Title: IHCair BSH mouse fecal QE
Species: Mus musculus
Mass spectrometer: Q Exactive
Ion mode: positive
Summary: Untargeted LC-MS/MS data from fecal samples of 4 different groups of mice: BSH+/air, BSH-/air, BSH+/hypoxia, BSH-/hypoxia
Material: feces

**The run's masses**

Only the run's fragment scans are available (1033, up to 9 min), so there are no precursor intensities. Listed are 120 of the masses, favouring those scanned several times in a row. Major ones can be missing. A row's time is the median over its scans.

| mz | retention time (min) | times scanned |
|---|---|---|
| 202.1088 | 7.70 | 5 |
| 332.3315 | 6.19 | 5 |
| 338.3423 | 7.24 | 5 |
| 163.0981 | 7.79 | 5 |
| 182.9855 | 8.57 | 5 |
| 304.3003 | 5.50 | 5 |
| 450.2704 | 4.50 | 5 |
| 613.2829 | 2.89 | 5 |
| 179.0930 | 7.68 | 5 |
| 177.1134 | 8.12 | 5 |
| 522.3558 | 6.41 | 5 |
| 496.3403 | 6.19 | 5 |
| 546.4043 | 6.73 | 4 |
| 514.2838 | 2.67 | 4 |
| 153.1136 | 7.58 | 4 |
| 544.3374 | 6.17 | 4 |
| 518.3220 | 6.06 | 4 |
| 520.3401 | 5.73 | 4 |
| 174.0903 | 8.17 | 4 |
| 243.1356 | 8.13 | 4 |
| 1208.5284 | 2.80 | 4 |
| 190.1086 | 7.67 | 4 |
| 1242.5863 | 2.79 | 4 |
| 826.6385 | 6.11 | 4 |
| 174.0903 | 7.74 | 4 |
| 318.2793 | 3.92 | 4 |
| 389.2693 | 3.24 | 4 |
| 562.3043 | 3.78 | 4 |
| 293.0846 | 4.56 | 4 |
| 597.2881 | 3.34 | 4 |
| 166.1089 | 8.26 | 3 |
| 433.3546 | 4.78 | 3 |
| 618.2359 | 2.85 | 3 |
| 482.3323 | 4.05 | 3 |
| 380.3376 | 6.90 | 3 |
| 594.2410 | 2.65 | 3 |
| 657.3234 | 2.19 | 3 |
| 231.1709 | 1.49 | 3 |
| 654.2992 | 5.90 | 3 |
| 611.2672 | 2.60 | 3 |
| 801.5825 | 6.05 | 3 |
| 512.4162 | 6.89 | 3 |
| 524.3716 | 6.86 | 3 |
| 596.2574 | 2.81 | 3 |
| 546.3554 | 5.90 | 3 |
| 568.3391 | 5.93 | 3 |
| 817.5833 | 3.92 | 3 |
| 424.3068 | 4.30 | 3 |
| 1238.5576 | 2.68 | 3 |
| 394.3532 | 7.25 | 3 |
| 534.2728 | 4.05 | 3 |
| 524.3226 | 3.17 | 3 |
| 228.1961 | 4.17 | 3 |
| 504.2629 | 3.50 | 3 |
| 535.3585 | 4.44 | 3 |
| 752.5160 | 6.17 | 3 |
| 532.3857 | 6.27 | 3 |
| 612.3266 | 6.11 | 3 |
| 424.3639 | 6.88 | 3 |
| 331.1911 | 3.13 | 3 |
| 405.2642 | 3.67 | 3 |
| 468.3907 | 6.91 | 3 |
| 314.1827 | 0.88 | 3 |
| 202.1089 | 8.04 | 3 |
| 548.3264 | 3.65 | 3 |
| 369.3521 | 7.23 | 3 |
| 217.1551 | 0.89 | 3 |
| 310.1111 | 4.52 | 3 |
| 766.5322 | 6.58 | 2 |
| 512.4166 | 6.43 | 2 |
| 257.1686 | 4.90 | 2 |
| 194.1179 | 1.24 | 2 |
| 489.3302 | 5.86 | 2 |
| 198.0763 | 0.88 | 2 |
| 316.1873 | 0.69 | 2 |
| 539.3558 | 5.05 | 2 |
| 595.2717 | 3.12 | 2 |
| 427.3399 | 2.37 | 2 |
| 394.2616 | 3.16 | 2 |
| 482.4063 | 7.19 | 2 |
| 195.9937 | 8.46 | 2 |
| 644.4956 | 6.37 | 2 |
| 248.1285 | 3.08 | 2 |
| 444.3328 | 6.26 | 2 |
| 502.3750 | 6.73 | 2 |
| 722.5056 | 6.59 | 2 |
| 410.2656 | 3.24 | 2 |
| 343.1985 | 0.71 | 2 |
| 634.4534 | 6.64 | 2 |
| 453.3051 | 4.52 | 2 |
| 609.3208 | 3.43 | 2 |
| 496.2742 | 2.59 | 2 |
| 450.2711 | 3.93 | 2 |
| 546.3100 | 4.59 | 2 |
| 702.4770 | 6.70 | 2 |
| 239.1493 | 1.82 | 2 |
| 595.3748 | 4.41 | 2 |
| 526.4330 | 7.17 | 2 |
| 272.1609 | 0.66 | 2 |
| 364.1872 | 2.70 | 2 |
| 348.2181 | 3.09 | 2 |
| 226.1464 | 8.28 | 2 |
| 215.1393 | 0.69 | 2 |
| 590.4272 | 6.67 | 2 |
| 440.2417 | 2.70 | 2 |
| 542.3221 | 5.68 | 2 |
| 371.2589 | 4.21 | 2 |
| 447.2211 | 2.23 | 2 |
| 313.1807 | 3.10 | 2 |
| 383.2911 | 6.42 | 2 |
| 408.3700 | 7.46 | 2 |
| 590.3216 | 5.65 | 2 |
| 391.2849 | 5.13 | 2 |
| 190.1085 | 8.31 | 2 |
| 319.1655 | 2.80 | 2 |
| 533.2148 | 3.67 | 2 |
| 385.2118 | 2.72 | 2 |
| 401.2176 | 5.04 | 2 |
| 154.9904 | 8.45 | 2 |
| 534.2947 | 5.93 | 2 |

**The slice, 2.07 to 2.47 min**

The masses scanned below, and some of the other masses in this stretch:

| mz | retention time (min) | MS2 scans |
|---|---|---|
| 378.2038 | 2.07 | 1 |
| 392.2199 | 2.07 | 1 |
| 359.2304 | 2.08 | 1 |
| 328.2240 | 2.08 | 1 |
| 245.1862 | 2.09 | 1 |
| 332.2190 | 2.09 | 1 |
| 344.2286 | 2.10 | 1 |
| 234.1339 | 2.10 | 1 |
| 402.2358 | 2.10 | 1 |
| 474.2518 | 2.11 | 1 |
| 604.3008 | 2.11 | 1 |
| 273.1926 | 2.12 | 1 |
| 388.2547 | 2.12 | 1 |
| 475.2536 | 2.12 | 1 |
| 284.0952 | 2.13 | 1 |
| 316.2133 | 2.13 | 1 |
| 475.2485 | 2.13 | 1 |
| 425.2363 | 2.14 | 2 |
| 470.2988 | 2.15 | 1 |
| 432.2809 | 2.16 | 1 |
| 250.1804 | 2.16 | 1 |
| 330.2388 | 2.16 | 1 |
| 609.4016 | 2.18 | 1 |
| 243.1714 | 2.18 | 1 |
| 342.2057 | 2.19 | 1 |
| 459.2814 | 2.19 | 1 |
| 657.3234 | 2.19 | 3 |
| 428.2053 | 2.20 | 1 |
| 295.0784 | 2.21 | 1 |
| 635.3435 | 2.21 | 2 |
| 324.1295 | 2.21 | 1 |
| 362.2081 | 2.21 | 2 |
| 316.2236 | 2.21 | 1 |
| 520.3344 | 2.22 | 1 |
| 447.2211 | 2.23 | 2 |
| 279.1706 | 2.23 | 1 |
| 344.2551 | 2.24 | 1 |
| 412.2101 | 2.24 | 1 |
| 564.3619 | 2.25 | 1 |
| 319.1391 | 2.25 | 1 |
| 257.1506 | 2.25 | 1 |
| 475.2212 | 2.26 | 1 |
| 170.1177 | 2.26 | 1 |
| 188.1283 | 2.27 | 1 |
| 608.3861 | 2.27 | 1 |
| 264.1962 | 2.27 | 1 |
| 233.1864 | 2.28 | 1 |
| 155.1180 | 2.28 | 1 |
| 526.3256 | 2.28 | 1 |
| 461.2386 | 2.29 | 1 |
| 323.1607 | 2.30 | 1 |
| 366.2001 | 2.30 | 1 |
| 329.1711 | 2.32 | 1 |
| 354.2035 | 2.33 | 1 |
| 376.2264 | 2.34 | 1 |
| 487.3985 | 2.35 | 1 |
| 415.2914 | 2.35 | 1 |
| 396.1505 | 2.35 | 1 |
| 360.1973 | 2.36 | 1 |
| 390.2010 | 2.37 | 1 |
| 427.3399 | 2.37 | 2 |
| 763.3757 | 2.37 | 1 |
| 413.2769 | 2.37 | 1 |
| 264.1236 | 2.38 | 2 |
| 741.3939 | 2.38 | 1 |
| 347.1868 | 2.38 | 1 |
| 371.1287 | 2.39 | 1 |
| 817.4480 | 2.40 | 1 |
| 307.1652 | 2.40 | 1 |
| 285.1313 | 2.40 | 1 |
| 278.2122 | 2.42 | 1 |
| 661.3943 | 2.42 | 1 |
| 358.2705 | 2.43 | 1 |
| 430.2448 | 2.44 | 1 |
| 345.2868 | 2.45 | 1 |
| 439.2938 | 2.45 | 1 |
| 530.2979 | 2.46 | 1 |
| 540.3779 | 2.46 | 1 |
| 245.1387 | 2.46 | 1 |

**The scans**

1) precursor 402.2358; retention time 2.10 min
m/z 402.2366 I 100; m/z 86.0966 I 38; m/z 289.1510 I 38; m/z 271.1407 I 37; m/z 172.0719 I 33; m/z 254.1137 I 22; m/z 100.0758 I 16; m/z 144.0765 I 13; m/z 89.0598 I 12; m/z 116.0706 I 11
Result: Ranked ion formulas (unconfirmed): C17H32N5O6+, score 0.16. Fragments with one fitting formula: 172.0719 C6H10N3O3+, 144.0765 C5H10N3O2+, 116.0706 C5H10NO2+, 100.0758 C5H10NO+, 89.0598 C4H9O2+, 86.0966 C5H12N+.

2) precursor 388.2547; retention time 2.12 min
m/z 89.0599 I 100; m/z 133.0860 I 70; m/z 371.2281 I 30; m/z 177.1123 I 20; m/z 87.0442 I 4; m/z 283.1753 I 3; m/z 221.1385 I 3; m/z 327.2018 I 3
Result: [M+NH4]+ of C16H34O9: Octaethylene glycol, OCCOCCOCCOCCOCCOCCOCCOCCO. Estimated probability 0.92. Likely class: Organooxygen compounds.
Possible structures for C16H34O9 [M+NH4]+ (probability):
- Octaethylene glycol, OCCOCCOCCOCCOCCOCCOCCOCCO 0.92
- something else 0.08
Fragment ions:
- 371.2281: C16H35O9+ (loss of NH3)
- 177.1123: C8H17O4+
- 133.0860: C6H13O3+
- 89.0599: C4H9O2+

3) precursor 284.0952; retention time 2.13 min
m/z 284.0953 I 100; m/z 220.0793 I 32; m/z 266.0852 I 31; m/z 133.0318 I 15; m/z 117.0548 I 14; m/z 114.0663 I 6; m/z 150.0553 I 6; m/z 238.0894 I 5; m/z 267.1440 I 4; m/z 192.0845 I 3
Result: Formula C13H17NO4S ([M+H]+), rings plus double bonds: 6. No structure assigned.
Fragment ions:
- 284.0953: C13H18NO4S+ precursor
- 266.0852: C13H16NO3S+ (loss of H2O)
- 238.0894: C12H16NO2S+ (loss of CH2O2)
- 220.0793: C12H14NOS+ (loss of CH2O2 + H2O)
- 192.0845: C11H14NS+ (loss of C2H4O4)
- 150.0553: C8H8NO2+
- 133.0318: C5H9O2S+
- 117.0548: C5H9O3+

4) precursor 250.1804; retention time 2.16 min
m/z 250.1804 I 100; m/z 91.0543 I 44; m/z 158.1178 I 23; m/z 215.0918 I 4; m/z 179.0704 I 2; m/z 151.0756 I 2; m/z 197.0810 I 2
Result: Ion C15H24NO2+, likely [M]+ of C15H24NO2; structure open. Estimated probability 0.90.
Possible structures (probability):
- C[N+](C)(CCCCCC(=O)O)Cc1ccccc1 as [M]+ (in silico) 0.21
- 8-(benzylamino)octanoic acid, O=C(O)CCCCCCCNCc1ccccc1 as [M+H]+ 0.03
- something else 0.76
Fragment ions:
- 250.1804: C15H24NO2+ precursor
- 158.1178: C8H16NO2+ (loss of C7H8)
- 151.0756: C9H11O2+ (loss of C6H13N)
- 91.0543: C7H7+

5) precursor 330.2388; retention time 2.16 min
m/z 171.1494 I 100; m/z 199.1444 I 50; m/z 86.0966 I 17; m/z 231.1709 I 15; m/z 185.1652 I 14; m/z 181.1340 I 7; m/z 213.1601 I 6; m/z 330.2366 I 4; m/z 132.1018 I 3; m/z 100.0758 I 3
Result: Ion C16H32N3O4+, likely [M+H]+ of C16H31N3O4; structure open. Estimated probability 0.99.
Possible structures for C16H31N3O4 [M+H]+ (probability):
- Val-Val-Ile, CCC(C)C(NC(=O)C(NC(=O)C(N)C(C)C)C(C)C)C(=O)O 0.25
- Val-Val-Leu, CC(C)CC(NC(=O)C(NC(=O)C(N)C(C)C)C(C)C)C(=O)O 0.16
- something else 0.59
Fragment ions:
- 330.2366: C16H32N3O4+ precursor
- 231.1709: C11H23N2O3+ (loss of C5H9NO)
- 213.1601: C11H21N2O2+
- 199.1444: C10H19N2O2+
- 185.1652: C10H21N2O+
- 181.1340: C10H17N2O+
- 171.1494: C9H19N2O+
- 86.0966: C5H12N+

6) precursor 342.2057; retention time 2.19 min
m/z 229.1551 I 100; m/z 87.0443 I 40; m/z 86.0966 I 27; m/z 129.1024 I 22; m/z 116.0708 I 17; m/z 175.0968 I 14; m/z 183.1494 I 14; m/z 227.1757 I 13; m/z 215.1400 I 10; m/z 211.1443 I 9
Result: Fragments with one fitting formula: 129.1024 C6H13N2O+, 116.0708 C5H10NO2+, 87.0443 C4H7O2+, 86.0966 C5H12N+.

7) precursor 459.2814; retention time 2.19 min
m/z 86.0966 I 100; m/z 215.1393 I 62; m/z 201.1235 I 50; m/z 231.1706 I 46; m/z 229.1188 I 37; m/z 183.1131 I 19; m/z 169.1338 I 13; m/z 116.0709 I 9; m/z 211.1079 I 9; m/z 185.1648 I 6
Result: Ion C21H39N4O7+, likely [M+H]+ of C21H38N4O7; structure open. Estimated probability 0.95.
Possible structures for C21H38N4O7 [M+H]+ (probability):
- CC(C)CC(NC(=O)C(NC(=O)C(N)CCC(=O)O)C(C)C)C(=O)NC(C(=O)O)C(C)C (in silico) 0.16
- something else 0.84
Fragment ions:
- 231.1706: C11H23N2O3+
- 229.1188: C10H17N2O4+
- 215.1393: C10H19N2O3+
- 211.1079: C10H15N2O3+
- 201.1235: C9H17N2O3+
- 185.1648: C10H21N2O+
- 183.1131: C9H15N2O2+
- 169.1338: C9H17N2O+
- 116.0709: C5H10NO2+
- 86.0966: C5H12N+

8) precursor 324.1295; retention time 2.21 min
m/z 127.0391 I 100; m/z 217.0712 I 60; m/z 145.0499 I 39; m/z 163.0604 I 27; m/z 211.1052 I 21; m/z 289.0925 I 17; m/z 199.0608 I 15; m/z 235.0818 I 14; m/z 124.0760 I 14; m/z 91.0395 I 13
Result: The ion is C12H22NO9+. Estimated probability 0.99.
Fragment ions:
- 289.0925: C12H17O8+ (loss of H2O + NH3)
- 235.0818: C9H15O7+ (loss of C3H7NO2)
- 217.0712: C9H13O6+
- 199.0608: C9H11O5+
- 163.0604: C6H11O5+
- 145.0499: C6H9O4+
- 127.0391: C6H7O3+
- 91.0395: C3H7O3+

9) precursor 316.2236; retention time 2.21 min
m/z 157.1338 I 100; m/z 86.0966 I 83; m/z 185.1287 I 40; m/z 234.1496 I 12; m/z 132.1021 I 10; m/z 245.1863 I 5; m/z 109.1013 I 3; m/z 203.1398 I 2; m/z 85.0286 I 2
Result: Ion C15H30N3O4+, likely [M+H]+ of C15H29N3O4; structure open. Estimated probability 0.98.
Possible structures for C15H29N3O4 [M+H]+ (probability):
- Leu-Ala-Leu, CC(C)CC(N)C(=O)NC(C)C(=O)NC(CC(C)C)C(=O)O 0.13
- something else 0.87
Fragment ions:
- 245.1863: C12H25N2O3+ (loss of C3H5NO)
- 234.1496: C14H20NO2+
- 185.1287: C9H17N2O2+
- 157.1338: C8H17N2O+
- 132.1021: C6H14NO2+
- 86.0966: C5H12N+

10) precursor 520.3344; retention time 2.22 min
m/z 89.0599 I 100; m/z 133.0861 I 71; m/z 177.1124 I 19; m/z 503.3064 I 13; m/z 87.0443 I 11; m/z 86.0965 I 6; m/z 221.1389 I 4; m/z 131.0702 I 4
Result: The ion is C22H50NO12+. Estimated probability 0.98.
Fragment ions:
- 503.3064: C22H47O12+ (loss of NH3)
- 221.1389: C10H21O5+
- 177.1124: C8H17O4+
- 133.0861: C6H13O3+
- 89.0599: C4H9O2+
- 87.0443: C4H7O2+

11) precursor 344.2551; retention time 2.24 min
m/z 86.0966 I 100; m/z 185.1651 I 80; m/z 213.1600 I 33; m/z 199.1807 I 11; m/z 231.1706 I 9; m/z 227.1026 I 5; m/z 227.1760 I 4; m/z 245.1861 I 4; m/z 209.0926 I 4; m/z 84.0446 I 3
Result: [M+H]+ of C17H33N3O4; a weak lead is Val-Leu-Ile, CCC(C)C(NC(=O)C(CC(C)C)NC(=O)C(N)C(C)C)C(=O)O or something close to it. Estimated probability 0.51.
Fragment ions:
- 245.1861: C12H25N2O3+ (loss of C5H9NO)
- 231.1706: C11H23N2O3+
- 227.1760: C12H23N2O2+
- 213.1600: C11H21N2O2+
- 199.1807: C11H23N2O+
- 185.1651: C10H21N2O+
- 86.0966: C5H12N+

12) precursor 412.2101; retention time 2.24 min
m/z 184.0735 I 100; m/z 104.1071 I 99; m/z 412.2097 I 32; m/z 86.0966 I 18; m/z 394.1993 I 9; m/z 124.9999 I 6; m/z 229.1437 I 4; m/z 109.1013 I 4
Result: A weak lead: LPC 9:1;O, C17H34NO8P, [M+H]+. Estimated probability 0.75.
Fragment ions:
- 412.2097: C17H35NO8P+ precursor
- 394.1993: C17H33NO7P+ (loss of H2O)
- 229.1437: C12H21O4+
- 184.0735: C5H15NO4P+
- 124.9999: C2H6O4P+
- 104.1071: C5H14NO+
- 86.0966: C5H12N+

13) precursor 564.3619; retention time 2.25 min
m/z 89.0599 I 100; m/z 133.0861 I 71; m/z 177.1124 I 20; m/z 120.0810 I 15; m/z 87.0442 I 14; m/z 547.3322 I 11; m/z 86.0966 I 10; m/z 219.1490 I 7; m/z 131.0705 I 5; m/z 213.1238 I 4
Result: The ion is C24H54NO13+. Estimated probability 1.00.
Fragment ions:
- 547.3322: C24H51O13+ (loss of NH3)
- 177.1124: C8H17O4+
- 133.0861: C6H13O3+
- 131.0705: C6H11O3+
- 89.0599: C4H9O2+
- 87.0442: C4H7O2+

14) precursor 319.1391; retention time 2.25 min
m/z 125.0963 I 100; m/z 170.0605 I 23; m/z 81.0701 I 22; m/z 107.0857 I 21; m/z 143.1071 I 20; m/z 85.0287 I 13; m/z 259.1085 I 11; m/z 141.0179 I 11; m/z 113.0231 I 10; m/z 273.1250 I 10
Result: The ion is C14H23O8+. A better scan would help confirm this. Estimated probability 0.97.
Fragment ions:
- 143.1071: C8H15O2+
- 141.0179: C6H5O4+
- 125.0963: C8H13O+
- 113.0231: C5H5O3+
- 107.0857: C8H11+
- 85.0287: C4H5O2+
- 81.0701: C6H9+

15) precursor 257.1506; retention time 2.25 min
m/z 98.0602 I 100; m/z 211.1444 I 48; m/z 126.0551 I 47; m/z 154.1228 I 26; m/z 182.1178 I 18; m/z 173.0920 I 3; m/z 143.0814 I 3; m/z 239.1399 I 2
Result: Ion C12H21N2O4+, likely [M+H]+ of C12H20N2O4; structure open. Estimated probability 0.89. Likely class: Carboxylic acids and derivatives.
Possible structures for C12H20N2O4 [M+H]+ (probability):
- CCC(C)C(NC(=O)CN1CCCC1=O)C(=O)O 0.16
- CCC(C)C(NC(=O)C1CCCN1C=O)C(=O)O (in silico) 0.12
- something else 0.72
Fragment ions:
- 211.1444: C11H19N2O2+ (loss of CH2O2)
- 182.1178: C10H16NO2+ (loss of C2H5NO2)
- 154.1228: C9H16NO+
- 126.0551: C6H8NO2+
- 98.0602: C5H8NO+

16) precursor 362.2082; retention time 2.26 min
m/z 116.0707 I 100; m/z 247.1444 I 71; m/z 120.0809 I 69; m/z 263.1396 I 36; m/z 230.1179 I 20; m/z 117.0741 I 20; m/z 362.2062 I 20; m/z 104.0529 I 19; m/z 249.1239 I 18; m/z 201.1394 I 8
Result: Ion C19H28N3O4+, likely [M+H]+ of C19H27N3O4; structure open. Estimated probability 0.91. Likely class: Carboxylic acids and derivatives.
Fragment ions:
- 362.2062: C19H28N3O4+ precursor
- 263.1396: C14H19N2O3+ (loss of C5H9NO)
- 249.1239: C13H17N2O3+
- 247.1444: C14H19N2O2+
- 230.1179: C14H16NO2+
- 201.1394: C13H17N2+
- 120.0809: C8H10N+
- 116.0707: C5H10NO2+

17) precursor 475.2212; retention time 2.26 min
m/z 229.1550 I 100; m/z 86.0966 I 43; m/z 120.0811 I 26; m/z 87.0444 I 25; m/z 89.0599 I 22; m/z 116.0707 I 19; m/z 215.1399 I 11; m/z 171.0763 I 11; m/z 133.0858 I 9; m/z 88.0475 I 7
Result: Ion C20H35N4O7S+, likely [M+H]+ of C20H34N4O7S; structure open. Estimated probability 0.91.
Possible structures for C20H34N4O7S [M+H]+ (probability):
- CCC(C)C(NC(=O)C1CCCN1C(=O)C(CCSC)NC(=O)C(N)CC(=O)O)C(=O)O (in silico) 0.09
- CSCCC(NC(=O)C(N)CC(=O)O)C(=O)N1CCCC1C(=O)NC(CC(C)C)C(=O)O (in silico) 0.04
- something else 0.87
Fragment ions:
- 229.1550: C11H21N2O3+
- 215.1399: C10H19N2O3+
- 171.0763: C7H11N2O3+
- 133.0858: C6H13O3+
- 120.0811: C8H10N+
- 116.0707: C5H10NO2+
- 89.0599: C4H9O2+
- 87.0444: C4H7O2+
- 86.0966: C5H12N+

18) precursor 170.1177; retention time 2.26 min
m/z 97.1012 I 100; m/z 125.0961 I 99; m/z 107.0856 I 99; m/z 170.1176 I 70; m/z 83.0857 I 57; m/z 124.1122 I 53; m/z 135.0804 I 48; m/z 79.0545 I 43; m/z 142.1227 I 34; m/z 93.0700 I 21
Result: The ion is C9H16NO2+. Estimated probability 1.00.
Fragment ions:
- 170.1176: C9H16NO2+ precursor
- 142.1227: C8H16NO+ (loss of CO)
- 135.0804: C9H11O+ (loss of H2O + NH3)
- 125.0961: C8H13O+ (loss of CH3NO)
- 124.1122: C8H14N+ (loss of CH2O2)
- 107.0856: C8H11+ (loss of CH5NO2)
- 97.1012: C7H13+ (loss of C2H3NO2)
- 93.0700: C7H9+ (loss of C2H7NO2)
- 83.0857: C6H11+ (loss of C3H5NO2)
- 79.0545: C6H7+ (loss of C3H9NO2)

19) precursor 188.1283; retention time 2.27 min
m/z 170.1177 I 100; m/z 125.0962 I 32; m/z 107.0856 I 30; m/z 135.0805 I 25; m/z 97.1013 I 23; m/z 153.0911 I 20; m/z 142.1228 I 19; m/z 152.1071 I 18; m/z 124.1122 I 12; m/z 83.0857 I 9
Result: Ion C9H18NO3+, likely [M+H]+ of C9H17NO3; structure open. Estimated probability 0.98. Likely class: Fatty Acyls.
Possible structures for C9H17NO3 [M+H]+ (probability):
- 9-amino-9-oxononanoic acid, NC(=O)CCCCCCCC(=O)O 0.33
- 8-amino-7-oxononanoic acid, CC(N)C(=O)CCCCCC(=O)O 0.07
- 8-amino-2-methyl-8-oxooctanoic acid, CC(CCCCCC(N)=O)C(=O)O 0.05
- something else 0.55
Fragment ions:
- 170.1177: C9H16NO2+ (loss of H2O)
- 153.0911: C9H13O2+ (loss of H2O + NH3)
- 152.1071: C9H14NO+ (loss of 2 H2O)
- 142.1228: C8H16NO+ (loss of CH2O2)
- 135.0805: C9H11O+ (loss of 2 H2O + NH3)
- 125.0962: C8H13O+ (loss of CH5NO2)
- 124.1122: C8H14N+ (loss of CH2O2 + H2O)
- 107.0856: C8H11+
- 97.1013: C7H13+ (loss of C2H5NO3)
- 83.0857: C6H11+

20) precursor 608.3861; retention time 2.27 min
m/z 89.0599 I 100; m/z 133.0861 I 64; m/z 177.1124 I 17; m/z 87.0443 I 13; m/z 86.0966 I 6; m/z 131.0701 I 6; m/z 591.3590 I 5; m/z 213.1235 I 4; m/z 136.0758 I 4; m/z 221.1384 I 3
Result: The ion is C26H58NO14+. Estimated probability 0.99.
Fragment ions:
- 591.3590: C26H55O14+ (loss of NH3)
- 177.1124: C8H17O4+
- 133.0861: C6H13O3+
- 131.0701: C6H11O3+
- 89.0599: C4H9O2+
- 87.0443: C4H7O2+

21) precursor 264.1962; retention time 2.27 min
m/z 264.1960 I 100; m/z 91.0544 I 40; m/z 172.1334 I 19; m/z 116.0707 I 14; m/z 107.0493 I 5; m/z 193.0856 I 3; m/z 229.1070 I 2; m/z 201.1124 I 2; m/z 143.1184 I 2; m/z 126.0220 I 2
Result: The ion is C16H26NO2+. Estimated probability 0.99.
Possible structures for C16H26NO2 [M]+ (probability):
- CCCCOC(=O)CC[N+](C)(C)Cc1ccccc1 (in silico) 0.14
- CCCCOC(=O)C(C)[N+](C)(C)Cc1ccccc1 (in silico) 0.04
- something else 0.82
Fragment ions:
- 264.1960: C16H26NO2+ precursor
- 172.1334: C9H18NO2+ (loss of C7H8)
- 116.0707: C5H10NO2+
- 107.0493: C7H7O+
- 91.0544: C7H7+

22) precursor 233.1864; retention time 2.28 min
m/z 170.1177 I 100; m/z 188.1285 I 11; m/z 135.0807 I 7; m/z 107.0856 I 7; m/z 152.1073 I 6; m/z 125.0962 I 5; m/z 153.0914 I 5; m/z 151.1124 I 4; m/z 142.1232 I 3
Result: Ion C11H25N2O3+, likely [M+NH4]+ of C11H21NO3; structure open. Estimated probability 0.85.
Possible structures for C11H21NO3 [M+NH4]+ (probability):
- ethyl 9-amino-9-oxononanoate, CCOC(=O)CCCCCCCC(N)=O 0.11
- something else 0.89
Fragment ions:
- 188.1285: C9H18NO3+ (loss of C2H7N)
- 170.1177: C9H16NO2+
- 152.1073: C9H14NO+
- 125.0962: C8H13O+
- 107.0856: C8H11+

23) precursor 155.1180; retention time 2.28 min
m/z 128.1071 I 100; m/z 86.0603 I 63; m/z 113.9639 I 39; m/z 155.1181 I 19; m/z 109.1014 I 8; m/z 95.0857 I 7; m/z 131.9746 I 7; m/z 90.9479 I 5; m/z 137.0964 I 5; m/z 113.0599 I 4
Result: Ion C8H15N2O+, likely [M+H]+ of C8H14N2O; structure open. Estimated probability 0.89.
Possible structures for C8H14N2O [M+H]+ (probability):
- 4-propan-2-ylmorpholine-3-carbonitrile, CC(C)N1CCOCC1C#N 0.14
- 2-methyl-2-morpholin-4-ylpropanenitrile, CC(C)(C#N)N1CCOCC1 0.03
- something else 0.83
Fragment ions:
- 155.1181: C8H15N2O+ precursor
- 128.1071: C7H14NO+ (loss of HCN)
- 95.0857: C7H11+ (loss of CH4N2O)
- 86.0603: C4H8NO+ (loss of C4H7N)

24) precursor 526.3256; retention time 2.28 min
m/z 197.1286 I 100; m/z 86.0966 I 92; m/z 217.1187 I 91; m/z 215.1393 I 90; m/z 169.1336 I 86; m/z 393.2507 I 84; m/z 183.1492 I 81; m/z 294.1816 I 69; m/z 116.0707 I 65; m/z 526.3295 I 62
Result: Fragments with one fitting formula: 169.1336 C9H17N2O+, 116.0707 C5H10NO2+, 86.0966 C5H12N+.

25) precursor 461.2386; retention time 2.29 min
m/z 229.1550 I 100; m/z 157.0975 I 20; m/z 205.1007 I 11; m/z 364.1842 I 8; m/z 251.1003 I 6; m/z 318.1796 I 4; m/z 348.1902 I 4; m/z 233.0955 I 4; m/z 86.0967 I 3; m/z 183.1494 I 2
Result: Ion C21H34N4NaO6+, likely [M+Na]+ of C21H34N4O6; structure open. Estimated probability 0.74.
Fragment ions:
- 364.1842: C16H27N3NaO5+ (loss of C5H7NO)
- 318.1796: C15H25N3NaO3+
- 251.1003: C10H16N2NaO4+
- 229.1550: C11H21N2O3+
- 205.1007: C16H13+
- 157.0975: C7H13N2O2+

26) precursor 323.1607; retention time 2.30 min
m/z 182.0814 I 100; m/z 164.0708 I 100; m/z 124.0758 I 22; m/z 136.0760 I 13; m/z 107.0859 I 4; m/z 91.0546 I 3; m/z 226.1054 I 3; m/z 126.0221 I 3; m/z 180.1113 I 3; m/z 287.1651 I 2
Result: Best ion formula, uncertain: C16H23N2O5+. Estimated probability 0.51.
Fragment ions:
- 182.0814: C9H12NO3+
- 164.0708: C9H10NO2+
- 136.0760: C8H10NO+
- 124.0758: C7H10NO+
- 107.0859: C8H11+

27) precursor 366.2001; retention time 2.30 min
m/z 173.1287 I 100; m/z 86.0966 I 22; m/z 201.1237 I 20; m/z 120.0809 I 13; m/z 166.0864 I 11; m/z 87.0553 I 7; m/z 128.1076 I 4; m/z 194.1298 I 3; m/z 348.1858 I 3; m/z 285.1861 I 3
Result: Ranked ion formulas (unconfirmed): C16H29N3NaO5+, score 0.14. Fragments with one fitting formula: 173.1287 C8H17N2O2+, 120.0809 C8H10N+, 87.0553 C3H7N2O+, 86.0966 C5H12N+.

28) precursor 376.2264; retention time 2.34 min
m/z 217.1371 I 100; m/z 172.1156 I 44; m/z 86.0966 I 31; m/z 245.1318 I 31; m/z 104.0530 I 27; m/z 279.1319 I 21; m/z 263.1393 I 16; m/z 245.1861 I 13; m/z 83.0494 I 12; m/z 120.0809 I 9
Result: Ion C17H34N3O4S+, likely [M+H]+ of C17H33N3O4S; structure open. A better scan would help confirm this. Estimated probability 0.82.
Fragment ions:
- 245.1861: C12H25N2O3+
- 245.1318: C11H21N2O2S+
- 217.1371: C10H21N2OS+
- 172.1156: C9H18NS+
- 120.0809: C8H10N+
- 104.0530: C4H10NS+
- 86.0966: C5H12N+
- 83.0494: C5H7O+

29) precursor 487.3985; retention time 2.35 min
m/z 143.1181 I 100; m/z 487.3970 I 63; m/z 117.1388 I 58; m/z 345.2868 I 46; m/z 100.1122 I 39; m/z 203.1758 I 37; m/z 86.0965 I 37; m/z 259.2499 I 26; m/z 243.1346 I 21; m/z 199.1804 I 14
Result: Fragments with one fitting formula: 143.1181 C7H15N2O+, 117.1388 C6H17N2+, 100.1122 C6H14N+, 86.0965 C5H12N+.

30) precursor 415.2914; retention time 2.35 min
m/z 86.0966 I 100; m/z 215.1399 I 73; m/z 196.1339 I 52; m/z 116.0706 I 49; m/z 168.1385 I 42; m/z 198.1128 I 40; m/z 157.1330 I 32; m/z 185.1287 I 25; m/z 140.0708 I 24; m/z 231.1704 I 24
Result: Ion C20H39N4O5+, likely [M+H]+ of C20H38N4O5; structure open. Estimated probability 0.89.
Fragment ions:
- 231.1704: C11H23N2O3+
- 215.1399: C10H19N2O3+
- 198.1128: C10H16NO3+
- 196.1339: C11H18NO2+
- 185.1287: C9H17N2O2+
- 168.1385: C10H18NO+
- 157.1330: C8H17N2O+
- 140.0708: C7H10NO2+
- 116.0706: C5H10NO2+
- 86.0966: C5H12N+

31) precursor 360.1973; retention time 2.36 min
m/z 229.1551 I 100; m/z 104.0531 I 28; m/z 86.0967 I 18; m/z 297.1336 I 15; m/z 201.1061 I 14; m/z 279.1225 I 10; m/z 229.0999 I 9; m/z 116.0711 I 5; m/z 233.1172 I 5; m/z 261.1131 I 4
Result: [M+H]+ of C16H29N3O4S; a weak lead is Met-Pro-Ile, CCC(C)C(NC(=O)C1CCCN1C(=O)C(N)CCSC)C(=O)O or something close to it. Estimated probability 0.52.
Possible structures for C16H29N3O4S [M+H]+ (probability):
- Met-Pro-Ile, CCC(C)C(NC(=O)C1CCCN1C(=O)C(N)CCSC)C(=O)O 0.22
- Met-Pro-Leu, CSCCC(N)C(=O)N1CCCC1C(=O)NC(CC(C)C)C(=O)O 0.17
- something else 0.61
Fragment ions:
- 233.1172: C14H17O3+
- 229.1551: C11H21N2O3+
- 229.0999: C10H17N2O2S+
- 201.1061: C9H17N2OS+
- 116.0711: C5H10NO2+
- 104.0531: C4H10NS+
- 86.0967: C5H12N+

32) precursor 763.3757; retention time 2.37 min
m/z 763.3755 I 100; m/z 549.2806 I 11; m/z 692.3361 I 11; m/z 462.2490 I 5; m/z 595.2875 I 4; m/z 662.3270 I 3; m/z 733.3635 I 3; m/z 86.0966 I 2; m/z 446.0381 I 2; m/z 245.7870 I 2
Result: Best ion formula, uncertain: C36H52N8NaO9+. A better scan would help confirm this. Estimated probability 0.79.
Fragment ions:
- 763.3755: C36H52N8NaO9+ precursor
- 733.3635: C35H50N8NaO8+ (loss of CH2O)
- 692.3361: C33H47N7NaO8+ (loss of C3H5NO)
- 662.3270: C32H45N7NaO7+
- 86.0966: C5H12N+

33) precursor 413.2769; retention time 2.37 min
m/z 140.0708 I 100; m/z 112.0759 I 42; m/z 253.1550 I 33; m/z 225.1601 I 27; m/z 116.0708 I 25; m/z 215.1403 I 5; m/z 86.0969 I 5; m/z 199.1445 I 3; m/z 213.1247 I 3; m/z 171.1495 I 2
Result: Ion C20H37N4O5+, likely [M+H]+ of C20H36N4O5; structure open. A better scan would help confirm this. Estimated probability 0.75.
Fragment ions:
- 253.1550: C13H21N2O3+
- 225.1601: C12H21N2O2+
- 215.1403: C10H19N2O3+
- 140.0708: C7H10NO2+
- 116.0708: C5H10NO2+
- 112.0759: C6H10NO+
- 86.0969: C5H12N+

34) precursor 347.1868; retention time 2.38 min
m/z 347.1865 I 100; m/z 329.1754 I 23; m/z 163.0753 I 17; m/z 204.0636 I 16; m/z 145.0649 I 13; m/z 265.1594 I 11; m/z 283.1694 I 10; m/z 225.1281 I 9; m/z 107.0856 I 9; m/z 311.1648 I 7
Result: Likely calcium adduct ion: CaC17H29N3O2+. Estimated probability 0.52.

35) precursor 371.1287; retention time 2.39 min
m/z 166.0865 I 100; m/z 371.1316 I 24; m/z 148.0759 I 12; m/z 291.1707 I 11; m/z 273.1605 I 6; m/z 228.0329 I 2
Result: Ranked ion formulas (unconfirmed): C16H23N2O6S+, score 0.14. Neutral losses: SO3 to 291.1707.

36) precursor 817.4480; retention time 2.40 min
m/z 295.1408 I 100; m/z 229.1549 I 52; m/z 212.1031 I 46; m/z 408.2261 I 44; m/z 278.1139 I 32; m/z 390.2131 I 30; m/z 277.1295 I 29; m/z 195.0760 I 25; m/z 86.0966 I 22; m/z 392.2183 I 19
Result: Best ion formula, uncertain: C39H61N8O11+. Estimated probability 0.65.
Fragment ions:
- 278.1139: C13H16N3O4+
- 229.1549: C11H21N2O3+
- 212.1031: C9H14N3O3+
- 195.0760: C9H11N2O3+
- 86.0966: C5H12N+

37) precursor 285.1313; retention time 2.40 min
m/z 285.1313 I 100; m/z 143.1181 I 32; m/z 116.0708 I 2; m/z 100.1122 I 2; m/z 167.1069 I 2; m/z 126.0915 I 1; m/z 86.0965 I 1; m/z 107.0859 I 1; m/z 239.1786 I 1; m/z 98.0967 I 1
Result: The ion is C12H22NaO6+. This ion alone may not settle the call.

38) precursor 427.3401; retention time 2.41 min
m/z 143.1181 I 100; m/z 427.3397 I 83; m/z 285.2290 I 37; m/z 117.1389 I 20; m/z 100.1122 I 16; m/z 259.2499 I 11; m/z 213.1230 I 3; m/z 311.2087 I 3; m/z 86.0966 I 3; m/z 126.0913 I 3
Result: Best ion formula, uncertain: C21H43N6O3+. Estimated probability 0.64.
Possible structures for C21H42N6O3 [M+H]+ (probability):
- O=C1NCCCCCCNC(=O)NCCCCCCNC(=O)NCCCCCCN1 (in silico) 0.14
- something else 0.86
Fragment ions:
- 427.3397: C21H43N6O3+ precursor
- 285.2290: C14H29N4O2+
- 259.2499: C13H31N4O+
- 143.1181: C7H15N2O+
- 117.1389: C6H17N2+
- 100.1122: C6H14N+

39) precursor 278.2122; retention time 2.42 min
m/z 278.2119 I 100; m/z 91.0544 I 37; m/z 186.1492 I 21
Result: Ion C17H28NO2+, likely [M]+ of C17H28NO2; structure open. Estimated probability 0.91.
Possible structures (probability):
- C[N+](C)(CCCCCCCC(=O)O)Cc1ccccc1 as [M]+ (in silico) 0.18
- 10-(benzylamino)decanoic acid, O=C(O)CCCCCCCCCNCc1ccccc1 as [M+H]+ 0.04
- something else 0.78
Fragment ions:
- 278.2119: C17H28NO2+ precursor
- 186.1492: C10H20NO2+ (loss of C7H8)
- 91.0544: C7H7+

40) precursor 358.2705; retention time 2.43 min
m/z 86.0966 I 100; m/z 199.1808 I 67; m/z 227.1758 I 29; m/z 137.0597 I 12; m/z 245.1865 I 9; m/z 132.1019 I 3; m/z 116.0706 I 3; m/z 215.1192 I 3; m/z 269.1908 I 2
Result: Ion C18H36N3O4+, likely [M+H]+ of C18H35N3O4; structure open. Estimated probability 0.97.
Possible structures for C18H35N3O4 [M+H]+ (probability):
- Leu-leu-leu, CC(C)CC(N)C(=O)NC(CC(C)C)C(=O)NC(CC(C)C)C(=O)O 0.15
- Ile-Ile-Ile, CCC(C)C(N)C(=O)NC(C(=O)NC(C(=O)O)C(C)CC)C(C)CC 0.04
- something else 0.81
Fragment ions:
- 245.1865: C12H25N2O3+
- 227.1758: C12H23N2O2+
- 199.1808: C11H23N2O+
- 137.0597: C8H9O2+
- 86.0966: C5H12N+

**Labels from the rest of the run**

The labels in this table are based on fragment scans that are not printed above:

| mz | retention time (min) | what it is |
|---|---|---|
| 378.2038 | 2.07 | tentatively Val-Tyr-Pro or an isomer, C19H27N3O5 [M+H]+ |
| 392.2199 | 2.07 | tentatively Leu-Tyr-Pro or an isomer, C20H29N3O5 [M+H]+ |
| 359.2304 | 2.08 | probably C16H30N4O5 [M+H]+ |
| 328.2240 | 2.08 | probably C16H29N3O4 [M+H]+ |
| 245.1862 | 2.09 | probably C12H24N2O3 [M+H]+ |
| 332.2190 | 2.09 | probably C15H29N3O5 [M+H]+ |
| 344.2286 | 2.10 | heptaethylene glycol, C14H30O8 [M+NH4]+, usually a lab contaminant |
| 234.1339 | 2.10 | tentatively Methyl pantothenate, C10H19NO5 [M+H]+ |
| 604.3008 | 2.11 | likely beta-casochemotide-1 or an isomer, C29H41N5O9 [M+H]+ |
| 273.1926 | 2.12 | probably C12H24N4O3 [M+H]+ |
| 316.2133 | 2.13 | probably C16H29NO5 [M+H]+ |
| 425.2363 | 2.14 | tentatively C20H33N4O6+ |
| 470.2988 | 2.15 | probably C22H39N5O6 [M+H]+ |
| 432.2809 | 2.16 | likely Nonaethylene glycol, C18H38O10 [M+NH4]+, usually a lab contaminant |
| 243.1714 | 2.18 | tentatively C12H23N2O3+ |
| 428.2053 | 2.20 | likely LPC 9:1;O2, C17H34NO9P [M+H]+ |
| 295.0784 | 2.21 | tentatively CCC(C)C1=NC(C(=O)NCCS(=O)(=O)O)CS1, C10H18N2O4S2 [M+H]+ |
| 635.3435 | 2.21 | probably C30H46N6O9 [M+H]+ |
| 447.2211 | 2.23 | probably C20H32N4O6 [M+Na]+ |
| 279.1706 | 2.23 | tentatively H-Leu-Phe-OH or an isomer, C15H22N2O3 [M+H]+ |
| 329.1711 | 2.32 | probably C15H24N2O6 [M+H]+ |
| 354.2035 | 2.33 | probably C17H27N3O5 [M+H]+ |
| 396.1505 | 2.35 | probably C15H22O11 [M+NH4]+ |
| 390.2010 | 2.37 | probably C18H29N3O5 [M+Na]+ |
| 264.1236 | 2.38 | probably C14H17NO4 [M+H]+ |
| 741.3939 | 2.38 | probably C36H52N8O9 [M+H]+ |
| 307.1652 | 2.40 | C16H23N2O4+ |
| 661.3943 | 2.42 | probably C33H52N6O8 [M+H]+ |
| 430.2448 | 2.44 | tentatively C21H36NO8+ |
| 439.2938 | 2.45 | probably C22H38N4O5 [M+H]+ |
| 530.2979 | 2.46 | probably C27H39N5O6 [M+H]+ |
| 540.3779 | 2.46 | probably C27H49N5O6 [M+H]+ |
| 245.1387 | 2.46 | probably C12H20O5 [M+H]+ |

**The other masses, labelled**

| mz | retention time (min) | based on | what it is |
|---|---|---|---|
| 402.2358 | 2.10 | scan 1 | unknown |
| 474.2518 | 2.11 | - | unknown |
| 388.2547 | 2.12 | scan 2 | Octaethylene glycol, C16H34O9 [M+NH4]+, usually a lab contaminant |
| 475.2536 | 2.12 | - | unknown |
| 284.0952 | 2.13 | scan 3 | probably C13H17NO4S [M+H]+ |
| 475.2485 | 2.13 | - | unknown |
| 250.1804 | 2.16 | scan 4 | probably C15H24NO2 [M]+ |
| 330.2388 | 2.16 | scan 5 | probably C16H31N3O4 [M+H]+ |
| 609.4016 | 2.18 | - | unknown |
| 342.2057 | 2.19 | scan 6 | unknown |
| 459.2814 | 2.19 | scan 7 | probably C21H38N4O7 [M+H]+ |
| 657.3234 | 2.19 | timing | probably [M+Na]+ of the molecule that gives 635.3435 (C30H46N6O9) |
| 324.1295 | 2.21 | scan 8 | C12H22NO9+ |
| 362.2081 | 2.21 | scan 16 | probably C19H27N3O4 [M+H]+ |
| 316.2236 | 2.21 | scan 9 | probably C15H29N3O4 [M+H]+ |
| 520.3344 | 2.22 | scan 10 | C22H50NO12+ |
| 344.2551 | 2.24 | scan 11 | tentatively Val-Leu-Ile or an isomer, C17H33N3O4 [M+H]+ |
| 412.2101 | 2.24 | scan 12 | tentatively LPC 9:1;O, C17H34NO8P [M+H]+ |
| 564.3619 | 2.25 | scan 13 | C24H54NO13+ |
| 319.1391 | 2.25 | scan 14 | probably C14H23O8+ |
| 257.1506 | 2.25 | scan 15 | probably C12H20N2O4 [M+H]+ |
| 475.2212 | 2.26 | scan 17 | probably C20H34N4O7S [M+H]+ |
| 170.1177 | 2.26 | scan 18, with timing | probably [M+H-H2O]+ of the molecule that gives 188.1283 (C9H17NO3) |
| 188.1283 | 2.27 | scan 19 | probably C9H17NO3 [M+H]+ |
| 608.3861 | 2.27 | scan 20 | C26H58NO14+ |
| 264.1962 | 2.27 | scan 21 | C16H26NO2+ |
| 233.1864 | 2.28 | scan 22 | probably C11H21NO3 [M+NH4]+ |
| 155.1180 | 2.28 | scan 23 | probably C8H14N2O [M+H]+ |
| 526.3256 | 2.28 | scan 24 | unknown |
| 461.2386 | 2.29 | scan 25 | probably C21H34N4O6 [M+Na]+ |
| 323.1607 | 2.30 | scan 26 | tentatively C16H23N2O5+ |
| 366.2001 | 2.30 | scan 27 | unknown |
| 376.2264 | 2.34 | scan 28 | probably C17H33N3O4S [M+H]+ |
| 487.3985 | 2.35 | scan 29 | unknown |
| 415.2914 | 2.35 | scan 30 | probably C20H38N4O5 [M+H]+ |
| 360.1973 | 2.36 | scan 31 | tentatively Met-Pro-Ile or an isomer, C16H29N3O4S [M+H]+ |
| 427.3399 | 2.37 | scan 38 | tentatively C21H43N6O3+ |
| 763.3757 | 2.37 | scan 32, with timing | probably [M+Na]+ of the molecule that gives 741.3939 (C36H52N8O9) |
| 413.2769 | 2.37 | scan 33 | probably C20H36N4O5 [M+H]+ |
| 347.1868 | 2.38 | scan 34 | probably a calcium adduct ion |
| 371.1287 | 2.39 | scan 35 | unknown |
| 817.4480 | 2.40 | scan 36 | tentatively C39H61N8O11+ |
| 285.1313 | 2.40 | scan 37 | probably C12H22NaO6+ |
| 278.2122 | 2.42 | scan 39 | probably C17H28NO2 [M]+ |
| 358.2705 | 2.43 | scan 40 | probably C18H35N3O4 [M+H]+ |
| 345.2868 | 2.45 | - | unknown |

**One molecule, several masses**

- At 2.21 min, 2 masses probably come from one molecule, C30H46N6O9: 635.3435 [M+H]+ and 657.3234 [M+Na]+.
- At 2.27 min, 2 masses probably come from one molecule, C9H17NO3: 188.1283 [M+H]+ and 170.1177 [M+H-H2O]+.
- At 2.38 min, 2 masses probably come from one molecule, C36H52N8O9: 741.3939 [M+H]+ and 763.3757 [M+Na]+.